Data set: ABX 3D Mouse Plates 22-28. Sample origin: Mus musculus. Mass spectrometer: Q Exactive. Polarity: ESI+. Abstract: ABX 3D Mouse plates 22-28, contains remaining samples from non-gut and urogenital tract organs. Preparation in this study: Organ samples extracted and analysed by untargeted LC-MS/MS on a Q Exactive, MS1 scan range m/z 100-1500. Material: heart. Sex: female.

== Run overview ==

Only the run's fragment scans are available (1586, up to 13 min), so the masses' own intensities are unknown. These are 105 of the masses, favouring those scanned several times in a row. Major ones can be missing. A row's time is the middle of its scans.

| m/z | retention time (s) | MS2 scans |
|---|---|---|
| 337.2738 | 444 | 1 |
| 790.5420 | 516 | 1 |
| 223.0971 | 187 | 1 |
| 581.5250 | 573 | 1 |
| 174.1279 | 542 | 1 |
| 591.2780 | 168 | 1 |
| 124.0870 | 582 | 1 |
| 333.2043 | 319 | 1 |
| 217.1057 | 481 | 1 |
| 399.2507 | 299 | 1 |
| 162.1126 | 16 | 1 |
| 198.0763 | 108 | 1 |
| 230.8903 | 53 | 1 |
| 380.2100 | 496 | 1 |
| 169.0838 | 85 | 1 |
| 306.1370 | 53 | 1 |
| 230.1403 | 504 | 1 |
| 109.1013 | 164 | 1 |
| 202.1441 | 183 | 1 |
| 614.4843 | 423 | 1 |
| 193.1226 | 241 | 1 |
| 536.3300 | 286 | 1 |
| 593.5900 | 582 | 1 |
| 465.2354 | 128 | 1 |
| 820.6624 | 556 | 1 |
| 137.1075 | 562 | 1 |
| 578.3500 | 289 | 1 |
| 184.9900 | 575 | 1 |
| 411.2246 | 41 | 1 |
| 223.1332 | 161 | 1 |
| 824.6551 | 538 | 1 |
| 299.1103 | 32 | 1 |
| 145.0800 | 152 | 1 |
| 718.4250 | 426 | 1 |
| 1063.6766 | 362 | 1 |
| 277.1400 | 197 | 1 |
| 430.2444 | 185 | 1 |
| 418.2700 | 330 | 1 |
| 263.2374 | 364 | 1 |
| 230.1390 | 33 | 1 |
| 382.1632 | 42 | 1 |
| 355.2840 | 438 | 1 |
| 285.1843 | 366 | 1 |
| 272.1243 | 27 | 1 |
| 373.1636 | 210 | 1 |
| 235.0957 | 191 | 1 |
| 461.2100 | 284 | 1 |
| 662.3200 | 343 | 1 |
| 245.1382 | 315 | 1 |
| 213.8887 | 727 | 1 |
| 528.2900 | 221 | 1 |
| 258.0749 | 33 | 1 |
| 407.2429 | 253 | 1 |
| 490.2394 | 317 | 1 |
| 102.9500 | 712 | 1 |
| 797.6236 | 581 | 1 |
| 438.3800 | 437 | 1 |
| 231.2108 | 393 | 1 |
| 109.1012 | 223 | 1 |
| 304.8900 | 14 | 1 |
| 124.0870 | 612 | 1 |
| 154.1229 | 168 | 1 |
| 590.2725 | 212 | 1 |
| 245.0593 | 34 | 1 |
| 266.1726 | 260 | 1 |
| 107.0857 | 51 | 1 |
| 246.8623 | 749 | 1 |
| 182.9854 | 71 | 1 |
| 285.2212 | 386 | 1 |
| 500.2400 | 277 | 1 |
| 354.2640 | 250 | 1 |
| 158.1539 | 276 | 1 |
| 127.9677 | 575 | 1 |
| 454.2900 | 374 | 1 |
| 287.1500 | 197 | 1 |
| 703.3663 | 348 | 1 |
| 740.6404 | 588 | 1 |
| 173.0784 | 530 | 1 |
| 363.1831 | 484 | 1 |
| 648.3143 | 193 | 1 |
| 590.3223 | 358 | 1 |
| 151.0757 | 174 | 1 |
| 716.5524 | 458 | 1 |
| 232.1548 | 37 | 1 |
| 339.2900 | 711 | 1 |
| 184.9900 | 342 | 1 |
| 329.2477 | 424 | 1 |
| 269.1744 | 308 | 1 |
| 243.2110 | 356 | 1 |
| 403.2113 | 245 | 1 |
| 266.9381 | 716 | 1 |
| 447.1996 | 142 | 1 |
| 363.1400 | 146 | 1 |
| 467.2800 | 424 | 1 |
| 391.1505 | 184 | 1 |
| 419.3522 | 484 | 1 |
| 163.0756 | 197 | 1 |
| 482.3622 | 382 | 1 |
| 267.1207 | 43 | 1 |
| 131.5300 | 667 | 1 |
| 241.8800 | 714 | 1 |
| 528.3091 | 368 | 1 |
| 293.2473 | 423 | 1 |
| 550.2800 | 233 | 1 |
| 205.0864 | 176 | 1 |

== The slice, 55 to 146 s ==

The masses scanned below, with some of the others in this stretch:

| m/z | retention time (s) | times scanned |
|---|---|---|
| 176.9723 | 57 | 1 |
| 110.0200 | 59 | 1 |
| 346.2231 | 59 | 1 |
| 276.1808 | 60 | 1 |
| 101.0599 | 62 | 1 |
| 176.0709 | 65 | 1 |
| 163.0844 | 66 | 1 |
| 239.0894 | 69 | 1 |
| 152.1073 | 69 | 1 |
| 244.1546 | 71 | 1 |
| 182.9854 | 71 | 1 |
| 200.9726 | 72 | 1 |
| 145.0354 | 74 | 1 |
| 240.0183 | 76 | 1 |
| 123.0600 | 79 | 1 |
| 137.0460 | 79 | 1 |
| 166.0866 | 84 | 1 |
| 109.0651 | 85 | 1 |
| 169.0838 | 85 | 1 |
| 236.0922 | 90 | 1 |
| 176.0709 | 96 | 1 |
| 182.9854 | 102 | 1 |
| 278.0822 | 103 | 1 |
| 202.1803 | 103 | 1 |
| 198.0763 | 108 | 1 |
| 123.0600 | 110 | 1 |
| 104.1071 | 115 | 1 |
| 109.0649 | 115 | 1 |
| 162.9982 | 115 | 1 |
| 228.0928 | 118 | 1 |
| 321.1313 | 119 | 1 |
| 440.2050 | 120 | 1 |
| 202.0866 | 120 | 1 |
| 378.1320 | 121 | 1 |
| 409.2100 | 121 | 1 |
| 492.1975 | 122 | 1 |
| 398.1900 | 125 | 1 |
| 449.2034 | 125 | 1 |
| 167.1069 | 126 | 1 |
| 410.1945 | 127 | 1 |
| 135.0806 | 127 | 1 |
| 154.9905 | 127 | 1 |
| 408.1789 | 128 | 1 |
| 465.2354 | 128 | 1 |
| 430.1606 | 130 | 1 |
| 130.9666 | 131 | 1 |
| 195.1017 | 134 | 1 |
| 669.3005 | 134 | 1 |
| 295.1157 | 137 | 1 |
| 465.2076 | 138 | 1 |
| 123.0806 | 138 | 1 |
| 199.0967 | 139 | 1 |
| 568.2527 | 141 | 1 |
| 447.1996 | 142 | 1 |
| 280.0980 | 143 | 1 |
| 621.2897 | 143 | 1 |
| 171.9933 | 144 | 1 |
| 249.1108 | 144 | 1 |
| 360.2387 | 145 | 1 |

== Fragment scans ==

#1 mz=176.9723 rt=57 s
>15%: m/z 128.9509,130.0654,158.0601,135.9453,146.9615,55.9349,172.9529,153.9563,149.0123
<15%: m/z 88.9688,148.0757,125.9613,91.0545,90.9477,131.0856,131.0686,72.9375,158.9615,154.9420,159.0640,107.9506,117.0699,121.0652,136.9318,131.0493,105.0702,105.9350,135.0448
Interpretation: Likely iron adduct ion: FeC4H6N2ONa+. Estimated probability 0.89.

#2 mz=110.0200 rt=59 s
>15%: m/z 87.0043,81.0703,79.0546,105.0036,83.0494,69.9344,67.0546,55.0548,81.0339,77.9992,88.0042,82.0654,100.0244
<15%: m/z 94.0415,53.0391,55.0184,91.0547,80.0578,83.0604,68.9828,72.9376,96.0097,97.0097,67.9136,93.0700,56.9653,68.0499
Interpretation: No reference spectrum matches. No formula scored well. Low-mass fragments fit 55.0184 C3H3O+.

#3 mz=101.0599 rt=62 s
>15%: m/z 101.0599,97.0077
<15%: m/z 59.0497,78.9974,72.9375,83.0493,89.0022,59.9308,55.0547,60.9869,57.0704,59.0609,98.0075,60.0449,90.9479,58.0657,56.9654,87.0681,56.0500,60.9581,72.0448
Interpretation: The ion is C5H9O2+. A better scan would help confirm this.

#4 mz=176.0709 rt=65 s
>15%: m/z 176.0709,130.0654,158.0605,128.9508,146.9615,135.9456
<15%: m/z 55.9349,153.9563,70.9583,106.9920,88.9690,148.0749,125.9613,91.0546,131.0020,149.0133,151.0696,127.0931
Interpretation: Likely formula C10H9NO2 ([M+H]+, ion C10H10NO2+). Estimated probability 0.80.
Fragment ions: 176.0709: C10H10NO2+ (precursor); 158.0605: C10H8NO+ (H2O lost); 130.0654: C9H8N+ (CH2O2 lost); 91.0546: C7H7+ (C3H3NO2 lost)
Candidates for C10H9NO2 [M+H]+, with the chance of each: 4,5-dihydro-1H-1-benzazepine-2,3-dione, O=C1CCc2ccccc2NC1=O (7%); Indole-3-acetic acid, O=C(O)Cc1c[nH]c2ccccc12 (3%); other (90%)

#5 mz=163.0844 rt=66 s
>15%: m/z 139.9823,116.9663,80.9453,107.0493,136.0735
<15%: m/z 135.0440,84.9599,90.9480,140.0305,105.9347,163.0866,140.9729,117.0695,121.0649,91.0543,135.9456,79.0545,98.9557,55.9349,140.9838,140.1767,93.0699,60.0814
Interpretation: Likely inorganic or metal-containing ion. A better scan would help confirm this. Estimated probability 0.78.

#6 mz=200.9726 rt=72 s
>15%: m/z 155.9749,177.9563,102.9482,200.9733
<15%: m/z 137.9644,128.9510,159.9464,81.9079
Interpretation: Likely inorganic or metal-containing ion. Estimated probability 0.80.

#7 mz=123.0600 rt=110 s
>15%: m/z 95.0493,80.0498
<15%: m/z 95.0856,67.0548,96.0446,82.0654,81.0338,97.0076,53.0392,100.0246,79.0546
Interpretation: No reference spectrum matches. No formula scored well.

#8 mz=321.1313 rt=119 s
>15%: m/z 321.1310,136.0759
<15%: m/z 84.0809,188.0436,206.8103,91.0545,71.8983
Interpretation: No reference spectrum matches. No formula scored well. Low-mass fragments fit 136.0759 C8H10NO+, 91.0545 C7H7+, 84.0809 C5H10N+. Often a marker: 136.0759 (tyrosine immonium), 91.0545 (benzyl or tropylium), 84.0809 (lysine or pipecolate immonium); isomers are possible.

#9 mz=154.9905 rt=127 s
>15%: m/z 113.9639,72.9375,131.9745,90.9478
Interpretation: Likely inorganic or metal-containing ion. Estimated probability 0.80.

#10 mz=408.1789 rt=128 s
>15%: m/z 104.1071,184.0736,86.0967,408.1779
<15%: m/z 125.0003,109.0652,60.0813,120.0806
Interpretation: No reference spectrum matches. Candidate ion formulas, none certain: C17H31NO8P+, score 0.25; C22H27NNaO5+, score 0.14. Low-mass fragments fit 104.1071 C5H14NO+, 86.0967 C5H12N+. Often a marker: 104.1071 (choline); isomers are possible.

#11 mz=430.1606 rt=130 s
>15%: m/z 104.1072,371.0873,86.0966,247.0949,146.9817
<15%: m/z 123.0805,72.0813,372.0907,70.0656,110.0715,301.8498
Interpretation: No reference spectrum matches. Candidate ion formulas, none certain: C21H24N3O7+, score 0.75. The first would be C21H23N3O7 as [M+H]+. If C21H24N3O7+: assigned product ions: 371.0873 C18H15N2O7+, 123.0805 C8H11O+, 110.0715 C5H8N3+, 104.1072 C5H14NO+, 86.0966 C5H12N+, 72.0813 C4H10N+, 70.0656 C4H8N+. Mass differences fit C3H9N to 371.0873.

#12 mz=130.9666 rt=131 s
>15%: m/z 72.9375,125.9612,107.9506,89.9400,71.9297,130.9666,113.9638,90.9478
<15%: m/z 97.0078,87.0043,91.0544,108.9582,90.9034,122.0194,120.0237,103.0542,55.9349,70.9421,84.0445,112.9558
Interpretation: Likely iron adduct ion: FeC2H5NO2+. Estimated probability 0.97.

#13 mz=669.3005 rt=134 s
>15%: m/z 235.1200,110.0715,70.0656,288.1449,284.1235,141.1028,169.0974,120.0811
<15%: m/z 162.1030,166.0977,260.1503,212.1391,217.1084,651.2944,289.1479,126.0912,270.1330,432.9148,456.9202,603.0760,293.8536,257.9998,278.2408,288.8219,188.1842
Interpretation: Ion formula probably C31H41N8O9+. Estimated probability 0.64.
Fragment ions: 235.1200: C11H15N4O2+; 212.1391: C10H18N3O2+; 169.0974: C8H13N2O2+; 166.0977: C8H12N3O+; 162.1030: C9H12N3+; 141.1028: C7H13N2O+; 120.0811: C8H10N+; 110.0715: C5H8N3+; 70.0656: C4H8N+

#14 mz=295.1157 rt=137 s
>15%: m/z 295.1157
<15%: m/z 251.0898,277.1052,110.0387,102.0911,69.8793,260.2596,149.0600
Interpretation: Ion formula probably C13H20NaO6+. Estimated probability 0.71.
Fragment ions: 295.1157: C13H20NaO6+ (precursor); 277.1052: C13H18NaO5+ (H2O lost); 251.0898: C11H16NaO5+ (C2H4O lost); 149.0600: C9H9O2+
Candidates for C13H20O6 [M+Na]+, with the chance of each: COC(=O)CC1CCC2(OCCO2)C1(C)C(=O)OC (10%); other (90%)

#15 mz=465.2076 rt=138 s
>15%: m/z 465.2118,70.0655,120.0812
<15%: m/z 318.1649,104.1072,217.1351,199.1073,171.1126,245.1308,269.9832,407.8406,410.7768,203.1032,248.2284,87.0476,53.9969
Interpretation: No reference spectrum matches. No formula scored well. Low-mass fragments fit 120.0812 C8H10N+, 104.1072 C5H14NO+, 70.0655 C4H8N+. Often a marker: 120.0812 (phenylalanine immonium), 70.0655 (proline immonium); isomers are possible.

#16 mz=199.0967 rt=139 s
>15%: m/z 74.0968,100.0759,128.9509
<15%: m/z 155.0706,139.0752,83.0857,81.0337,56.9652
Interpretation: Ion formula probably C10H15O4+. This ion alone may not settle the call. Much of the strong signal is not assigned to this ion.

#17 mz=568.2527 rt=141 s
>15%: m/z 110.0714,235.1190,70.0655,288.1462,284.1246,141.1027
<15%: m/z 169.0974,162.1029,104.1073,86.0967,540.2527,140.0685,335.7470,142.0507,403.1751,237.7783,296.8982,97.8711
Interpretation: Likely formula C27H33N7O7 ([M+H]+, ion C27H34N7O7+). Estimated probability 0.88.
Fragment ions: 403.1751: C22H27O7+; 288.1462: C14H18N5O2+; 284.1246: C12H18N3O5+; 169.0974: C8H13N2O2+; 162.1029: C9H12N3+; 142.0507: C6H8NO3+; 141.1027: C7H13N2O+; 110.0714: C5H8N3+; 104.1073: C5H14NO+; 86.0967: C5H12N+; 70.0655: C4H8N+
Candidates for C27H33N7O7 [M+H]+, with the chance of each: CC1NC(=O)C2CCCN2C(=O)C(Cc2cnc[nH]2)NC(=O)C(Cc2ccccc2)NC(=O)C(CC(=O)O)NC1=O (in silico) (19%); other (81%)

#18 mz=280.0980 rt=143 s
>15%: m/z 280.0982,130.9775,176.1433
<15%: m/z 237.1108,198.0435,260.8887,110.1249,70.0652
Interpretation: [M+Na]+ of C12H19NO3S; best candidate, uncertain: CN(CCCc1ccccc1)CCS(=O)(=O)O. Estimated probability 0.55.
Fragment ions: 280.0982: C12H19NNaO3S+ (precursor); 176.1433: C12H18N+; 130.9775: C2H4NaO3S+; 70.0652: C4H8N+
Candidates for C12H19NO3S [M+Na]+, with the chance of each: CN(CCCc1ccccc1)CCS(=O)(=O)O (55%); other (45%)

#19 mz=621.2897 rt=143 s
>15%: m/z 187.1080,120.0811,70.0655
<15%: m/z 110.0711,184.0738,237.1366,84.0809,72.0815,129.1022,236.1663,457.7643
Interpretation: Ion formula probably C28H41N6O10+. Estimated probability 0.69.
Fragment ions: 187.1080: C8H15N2O3+; 129.1022: C6H13N2O+; 120.0811: C8H10N+; 110.0711: C5H8N3+; 84.0809: C5H10N+; 72.0815: C4H10N+; 70.0655: C4H8N+

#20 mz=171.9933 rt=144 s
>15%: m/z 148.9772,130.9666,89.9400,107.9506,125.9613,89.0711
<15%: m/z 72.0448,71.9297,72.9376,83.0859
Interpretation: Likely inorganic or metal-containing ion. Estimated probability 0.80.

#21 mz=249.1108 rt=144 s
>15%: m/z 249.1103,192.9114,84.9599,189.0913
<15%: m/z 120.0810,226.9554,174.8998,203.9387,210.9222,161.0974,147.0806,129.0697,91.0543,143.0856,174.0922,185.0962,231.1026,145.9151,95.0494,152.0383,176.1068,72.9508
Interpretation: Likely inorganic or metal-containing ion. A better scan would help confirm this. Estimated probability 0.78.

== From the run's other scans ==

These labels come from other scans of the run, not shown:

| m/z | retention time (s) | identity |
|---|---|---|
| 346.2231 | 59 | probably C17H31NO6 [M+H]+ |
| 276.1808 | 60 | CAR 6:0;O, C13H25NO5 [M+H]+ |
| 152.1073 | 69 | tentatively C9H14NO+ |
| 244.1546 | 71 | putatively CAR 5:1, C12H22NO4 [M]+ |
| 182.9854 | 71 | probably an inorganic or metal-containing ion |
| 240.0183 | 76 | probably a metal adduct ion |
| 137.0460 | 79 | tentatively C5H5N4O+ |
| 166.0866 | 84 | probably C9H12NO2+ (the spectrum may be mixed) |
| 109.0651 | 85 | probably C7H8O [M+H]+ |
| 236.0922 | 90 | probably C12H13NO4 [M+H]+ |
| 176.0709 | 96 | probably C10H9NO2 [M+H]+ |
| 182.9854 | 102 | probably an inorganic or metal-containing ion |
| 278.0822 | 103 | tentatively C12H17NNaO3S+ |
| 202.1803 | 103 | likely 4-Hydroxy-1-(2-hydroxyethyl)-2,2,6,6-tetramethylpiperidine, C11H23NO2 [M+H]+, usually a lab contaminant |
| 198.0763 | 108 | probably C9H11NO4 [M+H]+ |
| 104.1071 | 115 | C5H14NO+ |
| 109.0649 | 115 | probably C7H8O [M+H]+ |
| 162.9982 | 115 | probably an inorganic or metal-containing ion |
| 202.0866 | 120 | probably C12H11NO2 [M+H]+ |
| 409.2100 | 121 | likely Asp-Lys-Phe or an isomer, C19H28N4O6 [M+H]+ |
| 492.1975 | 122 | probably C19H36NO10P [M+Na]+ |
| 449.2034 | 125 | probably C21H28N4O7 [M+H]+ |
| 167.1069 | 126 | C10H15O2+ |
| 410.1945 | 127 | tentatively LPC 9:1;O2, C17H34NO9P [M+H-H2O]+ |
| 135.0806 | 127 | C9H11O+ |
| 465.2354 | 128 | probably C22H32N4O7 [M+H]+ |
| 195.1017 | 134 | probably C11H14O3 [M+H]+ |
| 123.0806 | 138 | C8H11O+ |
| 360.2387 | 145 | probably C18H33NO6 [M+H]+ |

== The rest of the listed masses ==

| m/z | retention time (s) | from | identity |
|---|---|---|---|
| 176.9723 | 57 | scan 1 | probably an iron adduct ion |
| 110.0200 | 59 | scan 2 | no label |
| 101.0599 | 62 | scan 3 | probably C5H9O2+ |
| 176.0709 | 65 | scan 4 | probably C10H9NO2 [M+H]+ |
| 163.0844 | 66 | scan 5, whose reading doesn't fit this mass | no label |
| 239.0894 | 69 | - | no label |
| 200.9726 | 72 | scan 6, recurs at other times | probably an inorganic or metal-containing ion (perhaps background, or a peak's tail) |
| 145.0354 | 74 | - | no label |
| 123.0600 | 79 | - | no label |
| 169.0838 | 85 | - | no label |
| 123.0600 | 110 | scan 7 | no label |
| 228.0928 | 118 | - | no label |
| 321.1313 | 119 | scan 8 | no label |
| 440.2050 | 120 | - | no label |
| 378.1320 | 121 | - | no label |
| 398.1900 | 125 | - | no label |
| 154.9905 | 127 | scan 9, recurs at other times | probably an inorganic or metal-containing ion (perhaps background, or a peak's tail) |
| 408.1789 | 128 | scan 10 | no label |
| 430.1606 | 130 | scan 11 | no label |
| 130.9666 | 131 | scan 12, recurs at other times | probably an iron adduct ion (perhaps background, or a peak's tail) |
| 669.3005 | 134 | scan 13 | tentatively C31H41N8O9+ |
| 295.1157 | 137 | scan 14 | tentatively C13H20NaO6+ |
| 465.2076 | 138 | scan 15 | no label |
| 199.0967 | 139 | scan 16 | tentatively C10H15O4+ (the spectrum may be mixed) |
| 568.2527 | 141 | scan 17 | probably C27H33N7O7 [M+H]+ |
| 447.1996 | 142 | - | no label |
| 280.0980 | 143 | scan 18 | tentatively CN(CCCc1ccccc1)CCS(=O)(=O)O, C12H19NO3S [M+Na]+ |
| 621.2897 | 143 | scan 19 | tentatively C28H41N6O10+ |
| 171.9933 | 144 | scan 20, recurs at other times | probably an inorganic or metal-containing ion (perhaps background, or a peak's tail) |
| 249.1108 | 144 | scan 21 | probably an inorganic or metal-containing ion |